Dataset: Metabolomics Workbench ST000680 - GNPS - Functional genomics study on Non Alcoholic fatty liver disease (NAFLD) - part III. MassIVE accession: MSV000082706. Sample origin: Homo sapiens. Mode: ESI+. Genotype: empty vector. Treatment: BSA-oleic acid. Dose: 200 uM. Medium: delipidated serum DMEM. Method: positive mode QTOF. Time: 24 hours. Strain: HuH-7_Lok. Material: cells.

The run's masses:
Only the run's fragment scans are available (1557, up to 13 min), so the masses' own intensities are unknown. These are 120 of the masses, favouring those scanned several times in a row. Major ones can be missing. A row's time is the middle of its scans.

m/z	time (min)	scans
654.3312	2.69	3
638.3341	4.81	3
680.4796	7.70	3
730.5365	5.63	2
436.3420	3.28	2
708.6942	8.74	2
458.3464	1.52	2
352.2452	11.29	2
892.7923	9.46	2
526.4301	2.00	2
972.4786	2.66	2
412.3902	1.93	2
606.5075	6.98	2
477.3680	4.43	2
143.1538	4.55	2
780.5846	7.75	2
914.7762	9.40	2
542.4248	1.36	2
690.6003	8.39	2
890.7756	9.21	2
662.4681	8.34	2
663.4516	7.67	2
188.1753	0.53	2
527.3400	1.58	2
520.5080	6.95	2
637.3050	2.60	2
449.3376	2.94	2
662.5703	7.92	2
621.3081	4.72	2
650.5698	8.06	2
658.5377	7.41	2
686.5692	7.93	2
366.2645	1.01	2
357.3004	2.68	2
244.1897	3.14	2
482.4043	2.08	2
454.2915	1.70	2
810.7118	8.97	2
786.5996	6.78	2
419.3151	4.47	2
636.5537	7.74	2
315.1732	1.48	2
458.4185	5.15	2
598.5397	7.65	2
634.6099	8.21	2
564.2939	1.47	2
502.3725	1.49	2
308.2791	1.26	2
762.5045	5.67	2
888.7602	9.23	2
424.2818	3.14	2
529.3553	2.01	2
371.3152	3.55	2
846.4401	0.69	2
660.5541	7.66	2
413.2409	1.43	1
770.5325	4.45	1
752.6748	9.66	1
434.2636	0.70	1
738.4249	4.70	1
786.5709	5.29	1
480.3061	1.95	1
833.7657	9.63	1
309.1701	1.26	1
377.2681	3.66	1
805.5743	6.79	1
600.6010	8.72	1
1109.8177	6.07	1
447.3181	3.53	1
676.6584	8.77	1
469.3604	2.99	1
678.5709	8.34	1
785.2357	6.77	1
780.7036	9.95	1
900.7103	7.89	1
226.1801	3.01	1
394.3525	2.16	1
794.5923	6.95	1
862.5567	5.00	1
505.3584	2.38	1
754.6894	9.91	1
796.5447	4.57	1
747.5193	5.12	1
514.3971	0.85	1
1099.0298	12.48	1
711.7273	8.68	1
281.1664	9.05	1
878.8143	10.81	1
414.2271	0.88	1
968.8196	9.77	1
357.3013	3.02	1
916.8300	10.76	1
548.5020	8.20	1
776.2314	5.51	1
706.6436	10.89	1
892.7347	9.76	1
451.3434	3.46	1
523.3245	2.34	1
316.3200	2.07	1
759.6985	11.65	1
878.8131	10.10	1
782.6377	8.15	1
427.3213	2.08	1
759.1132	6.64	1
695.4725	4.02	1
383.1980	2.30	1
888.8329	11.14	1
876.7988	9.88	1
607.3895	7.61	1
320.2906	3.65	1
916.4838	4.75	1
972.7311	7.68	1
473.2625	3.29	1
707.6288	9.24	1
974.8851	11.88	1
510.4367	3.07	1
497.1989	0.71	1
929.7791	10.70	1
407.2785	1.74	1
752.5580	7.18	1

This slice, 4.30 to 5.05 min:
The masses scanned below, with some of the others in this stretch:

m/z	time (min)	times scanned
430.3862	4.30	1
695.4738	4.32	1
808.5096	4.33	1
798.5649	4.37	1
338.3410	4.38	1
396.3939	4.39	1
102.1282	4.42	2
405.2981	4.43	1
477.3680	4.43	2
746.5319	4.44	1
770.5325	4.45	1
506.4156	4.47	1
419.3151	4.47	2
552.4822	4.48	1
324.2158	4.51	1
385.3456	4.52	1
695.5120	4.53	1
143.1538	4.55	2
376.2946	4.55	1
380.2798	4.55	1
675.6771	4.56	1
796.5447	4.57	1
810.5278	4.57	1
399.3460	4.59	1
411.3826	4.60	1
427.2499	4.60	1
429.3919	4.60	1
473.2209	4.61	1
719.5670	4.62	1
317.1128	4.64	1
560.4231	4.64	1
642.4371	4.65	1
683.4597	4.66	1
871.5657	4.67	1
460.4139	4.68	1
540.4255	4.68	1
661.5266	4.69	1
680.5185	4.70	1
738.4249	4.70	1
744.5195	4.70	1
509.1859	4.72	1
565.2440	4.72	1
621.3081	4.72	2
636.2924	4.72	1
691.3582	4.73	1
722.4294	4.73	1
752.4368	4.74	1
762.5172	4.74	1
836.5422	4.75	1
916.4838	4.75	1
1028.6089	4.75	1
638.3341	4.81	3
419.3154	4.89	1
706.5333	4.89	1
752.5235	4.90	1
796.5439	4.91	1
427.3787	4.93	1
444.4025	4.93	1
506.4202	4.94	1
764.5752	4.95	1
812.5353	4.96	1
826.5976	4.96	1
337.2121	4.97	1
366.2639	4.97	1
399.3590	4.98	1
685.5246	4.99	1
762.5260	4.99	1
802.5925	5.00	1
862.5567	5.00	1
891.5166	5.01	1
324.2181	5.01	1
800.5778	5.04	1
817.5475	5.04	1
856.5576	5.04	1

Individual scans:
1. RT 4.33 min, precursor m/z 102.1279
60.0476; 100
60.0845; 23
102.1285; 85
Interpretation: Ion formula probably C6H16N+.

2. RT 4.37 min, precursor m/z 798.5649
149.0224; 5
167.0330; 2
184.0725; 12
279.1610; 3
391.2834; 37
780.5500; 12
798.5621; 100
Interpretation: Probably PC 36:4;O, C44H80NO9P, as [M+H]+.
Peak assignments: 149.0224: C8H5O3+; 167.0330: C8H7O4+; 184.0725: C5H15NO4P+; 391.2834: C24H39O4+; 780.5500: C44H79NO8P+ (loss of H2O); 798.5621: precursor

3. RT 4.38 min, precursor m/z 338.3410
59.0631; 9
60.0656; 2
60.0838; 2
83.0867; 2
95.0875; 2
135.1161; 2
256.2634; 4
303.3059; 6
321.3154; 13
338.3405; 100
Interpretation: Tentatively the lipid FA 22:1 amide (C22H43NO, [M+H]+).
Peak assignments: 135.1161: C10H15+; 256.2634: C16H34NO+ (loss of C6H10); 303.3059: C22H39+ (loss of H2O + NH3); 321.3154: C22H41O+ (loss of NH3); 338.3405: precursor

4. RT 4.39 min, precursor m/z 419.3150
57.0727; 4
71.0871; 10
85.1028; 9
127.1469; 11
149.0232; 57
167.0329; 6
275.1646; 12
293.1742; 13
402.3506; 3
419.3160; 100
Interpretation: Likely formula C26H42O4 ([M+H]+, ion C26H43O4+). Likely class: Benzene and substituted derivatives. A better scan would help confirm this.
Peak assignments: 149.0232: C8H5O3+; 167.0329: C8H7O4+; 275.1646: C17H23O3+; 293.1742: C17H25O4+; 419.3160: precursor

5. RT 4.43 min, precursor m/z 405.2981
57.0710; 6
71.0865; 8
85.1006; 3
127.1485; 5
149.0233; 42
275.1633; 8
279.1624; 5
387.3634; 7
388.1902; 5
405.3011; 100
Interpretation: Ion formula probably C25H41O4+. A better scan would help confirm this.
Peak assignments: 71.0865: C5H11+; 85.1006: C6H13+; 127.1485: C9H19+; 149.0233: C8H5O3+; 275.1633: C17H23O3+; 405.3011: precursor

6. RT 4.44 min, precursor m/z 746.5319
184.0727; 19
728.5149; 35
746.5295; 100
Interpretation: Ion formula probably C40H77NO9P+. A better scan would help confirm this.

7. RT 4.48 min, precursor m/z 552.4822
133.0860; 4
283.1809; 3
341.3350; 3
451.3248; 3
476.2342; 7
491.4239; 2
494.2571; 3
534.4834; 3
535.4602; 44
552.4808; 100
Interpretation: Ion formula probably C30H66NO7+.

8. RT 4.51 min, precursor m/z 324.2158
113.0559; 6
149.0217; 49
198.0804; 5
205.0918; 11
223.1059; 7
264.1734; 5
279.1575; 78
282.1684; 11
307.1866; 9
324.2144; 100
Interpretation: Ion formula probably C18H30NO4+. A better scan would help confirm this.
Peak assignments: 279.1575: C16H23O4+ (loss of C2H7N); 282.1684: C15H24NO4+ (loss of C3H6); 324.2144: precursor
Possible structures for C18H26O4 [M+NH4]+ (probability): Dipentyl phthalate, CCCCCOC(=O)c1ccccc1C(=O)OCCCCC: 7%; 1-O-butyl 4-O-hexyl benzene-1,4-dicarboxylate, CCCCCCOC(=O)c1ccc(C(=O)OCCCC)cc1: 4%; none of these: 89%

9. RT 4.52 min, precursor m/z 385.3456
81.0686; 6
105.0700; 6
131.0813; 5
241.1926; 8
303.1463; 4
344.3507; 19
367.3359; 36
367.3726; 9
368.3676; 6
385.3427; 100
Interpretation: Neutral losses: H2O to 367.3359. Low-mass fragments fit 131.0813 C5H11N2O2+, 105.0700 C8H9+.

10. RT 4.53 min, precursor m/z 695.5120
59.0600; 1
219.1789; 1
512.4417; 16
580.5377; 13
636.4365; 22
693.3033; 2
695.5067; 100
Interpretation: [M+Na]+ of SM 32:2;O2, C37H73N2O6P.
Peak assignments: 59.0600: C2H7N2+; 512.4417: C32H59NNaO2+; 636.4365: C34H64NNaO6P+ (loss of C3H9N); 695.5067: precursor

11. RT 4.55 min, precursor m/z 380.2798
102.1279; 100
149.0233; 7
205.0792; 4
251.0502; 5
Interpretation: Formula candidates: C22H38NO4+, score 0.52. Top candidate: [M+H]+ of C22H37NO4. Assuming C22H38NO4+: fragments: 149.0233 C8H5O3+, 102.1279 C6H16N+.

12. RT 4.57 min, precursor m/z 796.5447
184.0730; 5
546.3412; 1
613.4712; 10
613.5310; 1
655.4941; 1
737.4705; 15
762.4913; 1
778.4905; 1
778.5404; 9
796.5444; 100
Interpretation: Ion formula probably C44H79NO9P+.
Peak assignments: 184.0730: C5H15NO4P+; 613.4712: C39H66O3P+; 613.5310: C37H74O4P+; 737.4705: C41H70O9P+ (loss of C3H9N); 778.5404: C44H77NO8P+ (loss of H2O); 796.5444: precursor

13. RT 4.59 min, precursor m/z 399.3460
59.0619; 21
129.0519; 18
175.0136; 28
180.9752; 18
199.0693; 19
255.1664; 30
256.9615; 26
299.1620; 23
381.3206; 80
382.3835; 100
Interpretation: Ion formula probably C24H47O4+.

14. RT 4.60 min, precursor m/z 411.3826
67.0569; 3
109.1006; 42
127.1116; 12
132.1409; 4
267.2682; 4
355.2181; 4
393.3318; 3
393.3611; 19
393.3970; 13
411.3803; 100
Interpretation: Ion formula probably C26H51O3+. A better scan would help confirm this.
Peak assignments: 109.1006: C8H13+; 127.1116: C8H15O+; 267.2682: C18H35O+; 411.3803: precursor

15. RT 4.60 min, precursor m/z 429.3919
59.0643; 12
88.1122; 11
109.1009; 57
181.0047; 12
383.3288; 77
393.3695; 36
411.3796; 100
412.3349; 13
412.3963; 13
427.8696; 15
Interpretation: Ion formula probably C26H53O4+. Another ion of the same compound would help confirm this.

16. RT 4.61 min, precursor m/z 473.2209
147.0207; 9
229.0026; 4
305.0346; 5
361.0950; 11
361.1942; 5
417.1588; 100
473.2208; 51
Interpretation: Formula candidates: C23H39O6P2+, score 0.27. Neutral losses: C4H8 to 417.1588.

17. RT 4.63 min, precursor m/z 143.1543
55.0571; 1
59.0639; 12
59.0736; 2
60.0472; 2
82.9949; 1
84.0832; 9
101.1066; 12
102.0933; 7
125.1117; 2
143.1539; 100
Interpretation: Likely formula C8H18N2 ([M+H]+, ion C8H19N2+).

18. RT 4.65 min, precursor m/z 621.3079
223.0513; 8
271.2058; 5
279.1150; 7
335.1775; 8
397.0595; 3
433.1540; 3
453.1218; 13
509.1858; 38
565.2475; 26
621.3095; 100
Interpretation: Likely formula C33H50O7P2 ([M+H]+, ion C33H51O7P2+).
Peak assignments: 223.0513: C11H12O3P+; 271.2058: C19H27O+; 397.0595: C17H19O7P2+; 433.1540: C19H31O7P2+; 453.1218: C21H27O7P2+; 509.1858: C25H35O7P2+; 565.2475: C29H43O7P2+ (loss of C4H8); 621.3095: precursor

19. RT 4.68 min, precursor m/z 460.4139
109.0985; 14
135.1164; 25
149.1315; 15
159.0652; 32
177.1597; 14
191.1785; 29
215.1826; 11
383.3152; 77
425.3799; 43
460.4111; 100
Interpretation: Composition C30H54NO2+; not identified further. A better scan would help confirm this.

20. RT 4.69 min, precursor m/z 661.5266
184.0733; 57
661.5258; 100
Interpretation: Level 3: SM 31:1;O2 | C36H73N2O6P | [M+H]+.
Peak assignments: 184.0733: C5H15NO4P+; 661.5258: precursor

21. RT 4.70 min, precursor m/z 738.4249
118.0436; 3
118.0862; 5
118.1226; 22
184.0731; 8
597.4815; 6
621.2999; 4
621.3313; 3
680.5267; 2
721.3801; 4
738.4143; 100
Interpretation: Low-mass fragments fit 118.1226 C6H16NO+, 118.0862 C5H12NO2+.

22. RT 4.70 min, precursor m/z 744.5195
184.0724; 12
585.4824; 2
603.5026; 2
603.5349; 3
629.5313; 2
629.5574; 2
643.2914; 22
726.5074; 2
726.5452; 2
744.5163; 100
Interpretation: Neutral losses: H2O to 726.5074, C2H8NO4P to 603.5026.

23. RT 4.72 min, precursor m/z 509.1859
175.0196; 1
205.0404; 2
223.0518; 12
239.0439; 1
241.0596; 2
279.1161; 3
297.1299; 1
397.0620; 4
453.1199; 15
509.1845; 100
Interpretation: Reads as metal adduct ion.

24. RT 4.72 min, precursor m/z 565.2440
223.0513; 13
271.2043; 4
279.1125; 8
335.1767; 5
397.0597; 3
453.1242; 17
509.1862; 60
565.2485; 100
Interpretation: Ion formula probably C29H43O7P2+.
Peak assignments: 223.0513: C11H12O3P+; 271.2043: C19H27O+; 335.1767: C19H28O3P+; 397.0597: C17H19O7P2+; 453.1242: C21H27O7P2+; 509.1862: C25H35O7P2+ (loss of C4H8); 565.2485: precursor

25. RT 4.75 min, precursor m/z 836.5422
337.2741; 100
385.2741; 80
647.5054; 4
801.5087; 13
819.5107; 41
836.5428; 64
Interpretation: Likely formula C46H75O10P ([M+NH4]+, ion C46H79NO10P+).
Peak assignments: 337.2741: C21H37O3+; 385.2741: C25H37O3+; 801.5087: C46H74O9P+ (loss of H2O + NH3); 836.5428: precursor

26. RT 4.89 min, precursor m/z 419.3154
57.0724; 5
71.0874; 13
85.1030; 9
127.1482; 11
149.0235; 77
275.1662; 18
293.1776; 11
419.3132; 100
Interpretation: Ion formula probably C26H43O4+. Another ion of the same compound would help confirm this.
Peak assignments: 127.1482: C9H19+; 149.0235: C8H5O3+; 419.3132: precursor

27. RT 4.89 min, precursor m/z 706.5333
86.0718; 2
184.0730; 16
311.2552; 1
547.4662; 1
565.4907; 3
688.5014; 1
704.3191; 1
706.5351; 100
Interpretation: Level 3: PC 30:0 | C38H76NO8P | [M+H]+.
Peak assignments: 184.0730: C5H15NO4P+; 706.5351: precursor

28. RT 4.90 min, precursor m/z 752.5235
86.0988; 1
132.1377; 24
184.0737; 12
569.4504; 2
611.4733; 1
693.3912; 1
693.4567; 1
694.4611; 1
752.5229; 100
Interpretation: Level 3: PC 34:5 | C42H74NO8P | [M+H]+.
Peak assignments: 132.1377: C7H18NO+; 184.0737: C5H15NO4P+; 752.5229: precursor

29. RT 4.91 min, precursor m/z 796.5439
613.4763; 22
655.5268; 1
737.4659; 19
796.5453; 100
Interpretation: [M+Na]+ of PC 34:2;O, C42H80NO9P.

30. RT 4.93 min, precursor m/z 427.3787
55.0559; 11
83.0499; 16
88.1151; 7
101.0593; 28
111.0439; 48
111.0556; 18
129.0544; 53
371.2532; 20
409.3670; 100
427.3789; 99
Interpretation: Ion formula probably C26H51O4+.
Peak assignments: 83.0499: C5H7O+; 101.0593: C5H9O2+; 111.0439: C6H7O2+; 129.0544: C6H9O3+; 409.3670: C26H49O3+ (loss of H2O); 427.3789: precursor

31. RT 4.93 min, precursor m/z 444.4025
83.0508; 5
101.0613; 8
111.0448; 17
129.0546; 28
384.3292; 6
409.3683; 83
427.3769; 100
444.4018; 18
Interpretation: Composition C26H54NO4+; not identified further.
Peak assignments: 111.0448: C6H7O2+; 129.0546: C6H9O3+; 409.3683: C26H49O3+ (loss of H2O + NH3); 427.3769: C26H51O4+ (loss of NH3); 444.4018: precursor

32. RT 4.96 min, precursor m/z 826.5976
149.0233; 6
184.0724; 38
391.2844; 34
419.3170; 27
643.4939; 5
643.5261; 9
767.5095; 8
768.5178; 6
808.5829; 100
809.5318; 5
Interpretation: Tentatively the lipid PC 38:4;O (C46H84NO9P, [M+H]+). A better scan would help confirm this.
Peak assignments: 149.0233: C8H5O3+; 184.0724: C5H15NO4P+; 391.2844: C24H39O4+; 419.3170: C26H43O4+; 643.5261: C41H71O5+; 768.5178: C42H75NO9P+ (loss of C4H10); 808.5829: C46H83NO8P+ (loss of H2O)

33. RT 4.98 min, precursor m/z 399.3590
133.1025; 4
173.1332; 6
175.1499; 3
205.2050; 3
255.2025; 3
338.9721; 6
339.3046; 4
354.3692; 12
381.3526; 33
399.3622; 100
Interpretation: Composition C28H47O+; not identified further. A better scan would help confirm this.
Peak assignments: 173.1332: C13H17+; 339.3046: C25H39+ (loss of C3H8O); 381.3526: C28H45+ (loss of H2O); 399.3622: precursor
Possible structures for C28H46O [M+H]+ (probability): Dihydrotachysterol, CC1CCC(O)CC1=CC=C1CCCC2(C)C1CCC2C(C)C=CC(C)C(C)C: 26%; episterol, C=C(CCC(C)C1CCC2C3=CCC4CC(O)CCC4(C)C3CCC21C)C(C)C: 8%; Brassicasterol, CC(C)C(C)C=CC(C)C1CCC2C3CC=C4CC(O)CCC4(C)C3CCC12C: 8%; C=C(C)C(C)CCC(C)C1CCC2C3=C(CCC21C)C1(C)CCC(O)CC1CC3: 4%; none of these: 54%

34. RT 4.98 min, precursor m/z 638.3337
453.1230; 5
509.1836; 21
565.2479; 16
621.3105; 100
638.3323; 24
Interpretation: This mass peaks at the same time as that of scan 18, and together they fit one molecule, C33H50O7P2, as [M+H]+ there and [M+NH4]+ here. So this ion is probably C33H54NO7P2+.
Peak assignments: 453.1230: C21H27O7P2+; 509.1836: C25H35O7P2+; 565.2479: C29H43O7P2+ (loss of C4H11N); 621.3105: C33H51O7P2+ (loss of NH3); 638.3323: precursor
Possible structures for C33H50O7P2 [M+NH4]+ (probability): CC(C)(C)c1ccc(OP2OCC3(CO2)COP(=O)(Oc2ccc(C(C)(C)C)cc2C(C)(C)C)OC3)c(C(C)(C)C)c1: 39%; none of these: 61%

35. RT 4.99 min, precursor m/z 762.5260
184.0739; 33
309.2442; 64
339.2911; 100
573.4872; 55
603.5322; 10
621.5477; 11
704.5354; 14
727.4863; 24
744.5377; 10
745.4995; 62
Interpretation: Composition C40H77NO10P+; not identified further.
Peak assignments: 184.0739: C5H15NO4P+; 573.4872: C37H65O4+; 603.5322: C39H71O4+; 621.5477: C39H73O5+; 727.4863: C40H72O9P+ (loss of H2O + NH3); 745.4995: C40H74O10P+ (loss of NH3)

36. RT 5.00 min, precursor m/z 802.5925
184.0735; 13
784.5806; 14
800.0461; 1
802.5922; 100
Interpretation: Likely formula C44H84NO9P ([M+H]+, ion C44H85NO9P+).
Peak assignments: 184.0735: C5H15NO4P+; 784.5806: C44H83NO8P+ (loss of H2O); 802.5922: precursor

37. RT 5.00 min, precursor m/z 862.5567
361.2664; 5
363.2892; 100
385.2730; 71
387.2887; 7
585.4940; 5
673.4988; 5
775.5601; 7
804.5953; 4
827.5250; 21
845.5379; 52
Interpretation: Ion formula probably C48H81NO10P+.
Peak assignments: 363.2892: C23H39O3+; 387.2887: C25H39O3+; 775.5601: C46H80O7P+ (loss of C2HNO3); 827.5250: C48H76O9P+ (loss of H2O + NH3)

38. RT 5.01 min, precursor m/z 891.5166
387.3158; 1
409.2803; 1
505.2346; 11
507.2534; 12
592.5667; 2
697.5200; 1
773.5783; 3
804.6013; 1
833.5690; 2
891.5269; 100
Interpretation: Ion formula probably C50H77NaO10P+. A better scan would help confirm this.

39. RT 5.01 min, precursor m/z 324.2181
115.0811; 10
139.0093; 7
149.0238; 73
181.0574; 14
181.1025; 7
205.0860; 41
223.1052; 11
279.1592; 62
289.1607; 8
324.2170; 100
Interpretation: Formula candidates: C18H30NO4+, score 0.11.

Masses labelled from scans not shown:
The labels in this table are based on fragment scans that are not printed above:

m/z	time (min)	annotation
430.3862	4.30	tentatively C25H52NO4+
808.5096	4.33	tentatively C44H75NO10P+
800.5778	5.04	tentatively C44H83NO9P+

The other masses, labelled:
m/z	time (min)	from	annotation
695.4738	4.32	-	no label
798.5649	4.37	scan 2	likely PC 36:4;O, C44H80NO9P [M+H]+
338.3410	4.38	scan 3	tentatively FA 22:1 amide, C22H43NO [M+H]+, usually a lab contaminant
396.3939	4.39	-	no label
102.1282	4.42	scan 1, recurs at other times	tentatively C6H16N+ (perhaps background, or a peak's tail)
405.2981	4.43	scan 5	tentatively C25H41O4+
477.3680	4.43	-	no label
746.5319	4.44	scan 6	tentatively C40H77NO9P+
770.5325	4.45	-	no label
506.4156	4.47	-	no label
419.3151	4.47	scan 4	probably C26H42O4 [M+H]+
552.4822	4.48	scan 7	tentatively C30H66NO7+
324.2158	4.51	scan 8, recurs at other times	tentatively C18H30NO4+ (perhaps background, or a peak's tail)
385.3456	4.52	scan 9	no label
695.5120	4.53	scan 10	SM 32:2;O2, C37H73N2O6P [M+Na]+
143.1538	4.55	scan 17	probably C8H18N2 [M+H]+
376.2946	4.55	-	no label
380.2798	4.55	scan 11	no label
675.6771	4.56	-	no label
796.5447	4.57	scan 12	tentatively C44H79NO9P+
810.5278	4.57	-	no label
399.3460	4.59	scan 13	tentatively C24H47O4+
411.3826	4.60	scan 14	tentatively C26H51O3+
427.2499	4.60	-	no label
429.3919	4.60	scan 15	tentatively C26H53O4+
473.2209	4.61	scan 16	no label
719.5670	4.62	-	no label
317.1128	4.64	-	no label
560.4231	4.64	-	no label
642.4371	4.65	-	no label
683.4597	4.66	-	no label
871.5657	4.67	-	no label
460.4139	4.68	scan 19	probably C30H54NO2+
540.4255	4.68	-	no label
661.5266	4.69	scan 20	SM 31:1;O2, C36H73N2O6P [M+H]+
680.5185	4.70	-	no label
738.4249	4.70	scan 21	no label
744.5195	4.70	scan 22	no label
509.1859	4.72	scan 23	probably a metal adduct ion
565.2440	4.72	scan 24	tentatively C29H43O7P2+
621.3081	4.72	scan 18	probably C33H50O7P2 [M+H]+
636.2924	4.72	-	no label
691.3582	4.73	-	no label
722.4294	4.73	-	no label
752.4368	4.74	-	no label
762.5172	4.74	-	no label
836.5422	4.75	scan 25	probably C46H75O10P [M+NH4]+
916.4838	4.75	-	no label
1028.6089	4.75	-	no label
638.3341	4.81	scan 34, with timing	probably [M+NH4]+ of the molecule that gives 621.3081 (C33H50O7P2)
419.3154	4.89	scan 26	tentatively C26H43O4+
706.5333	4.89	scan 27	PC 30:0, C38H76NO8P [M+H]+
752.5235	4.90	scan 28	PC 34:5, C42H74NO8P [M+H]+
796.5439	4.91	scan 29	PC 34:2;O, C42H80NO9P [M+Na]+
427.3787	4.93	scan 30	tentatively C26H51O4+
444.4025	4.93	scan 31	C26H54NO4+
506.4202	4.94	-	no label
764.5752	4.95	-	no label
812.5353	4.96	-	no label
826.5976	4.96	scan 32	tentatively PC 38:4;O, C46H84NO9P [M+H]+
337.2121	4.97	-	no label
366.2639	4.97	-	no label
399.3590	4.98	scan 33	probably C28H47O+
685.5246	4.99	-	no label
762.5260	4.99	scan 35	C40H77NO10P+
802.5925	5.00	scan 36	probably C44H84NO9P [M+H]+
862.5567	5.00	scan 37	tentatively C48H81NO10P+
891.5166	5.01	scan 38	tentatively C50H77NaO10P+
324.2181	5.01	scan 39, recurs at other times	no label (perhaps background, or a peak's tail)
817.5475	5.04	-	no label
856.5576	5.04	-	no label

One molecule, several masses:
- At 4.72 min, 2 masses probably come from one molecule, C33H50O7P2: 621.3081 [M+H]+ and 638.3341 [M+NH4]+.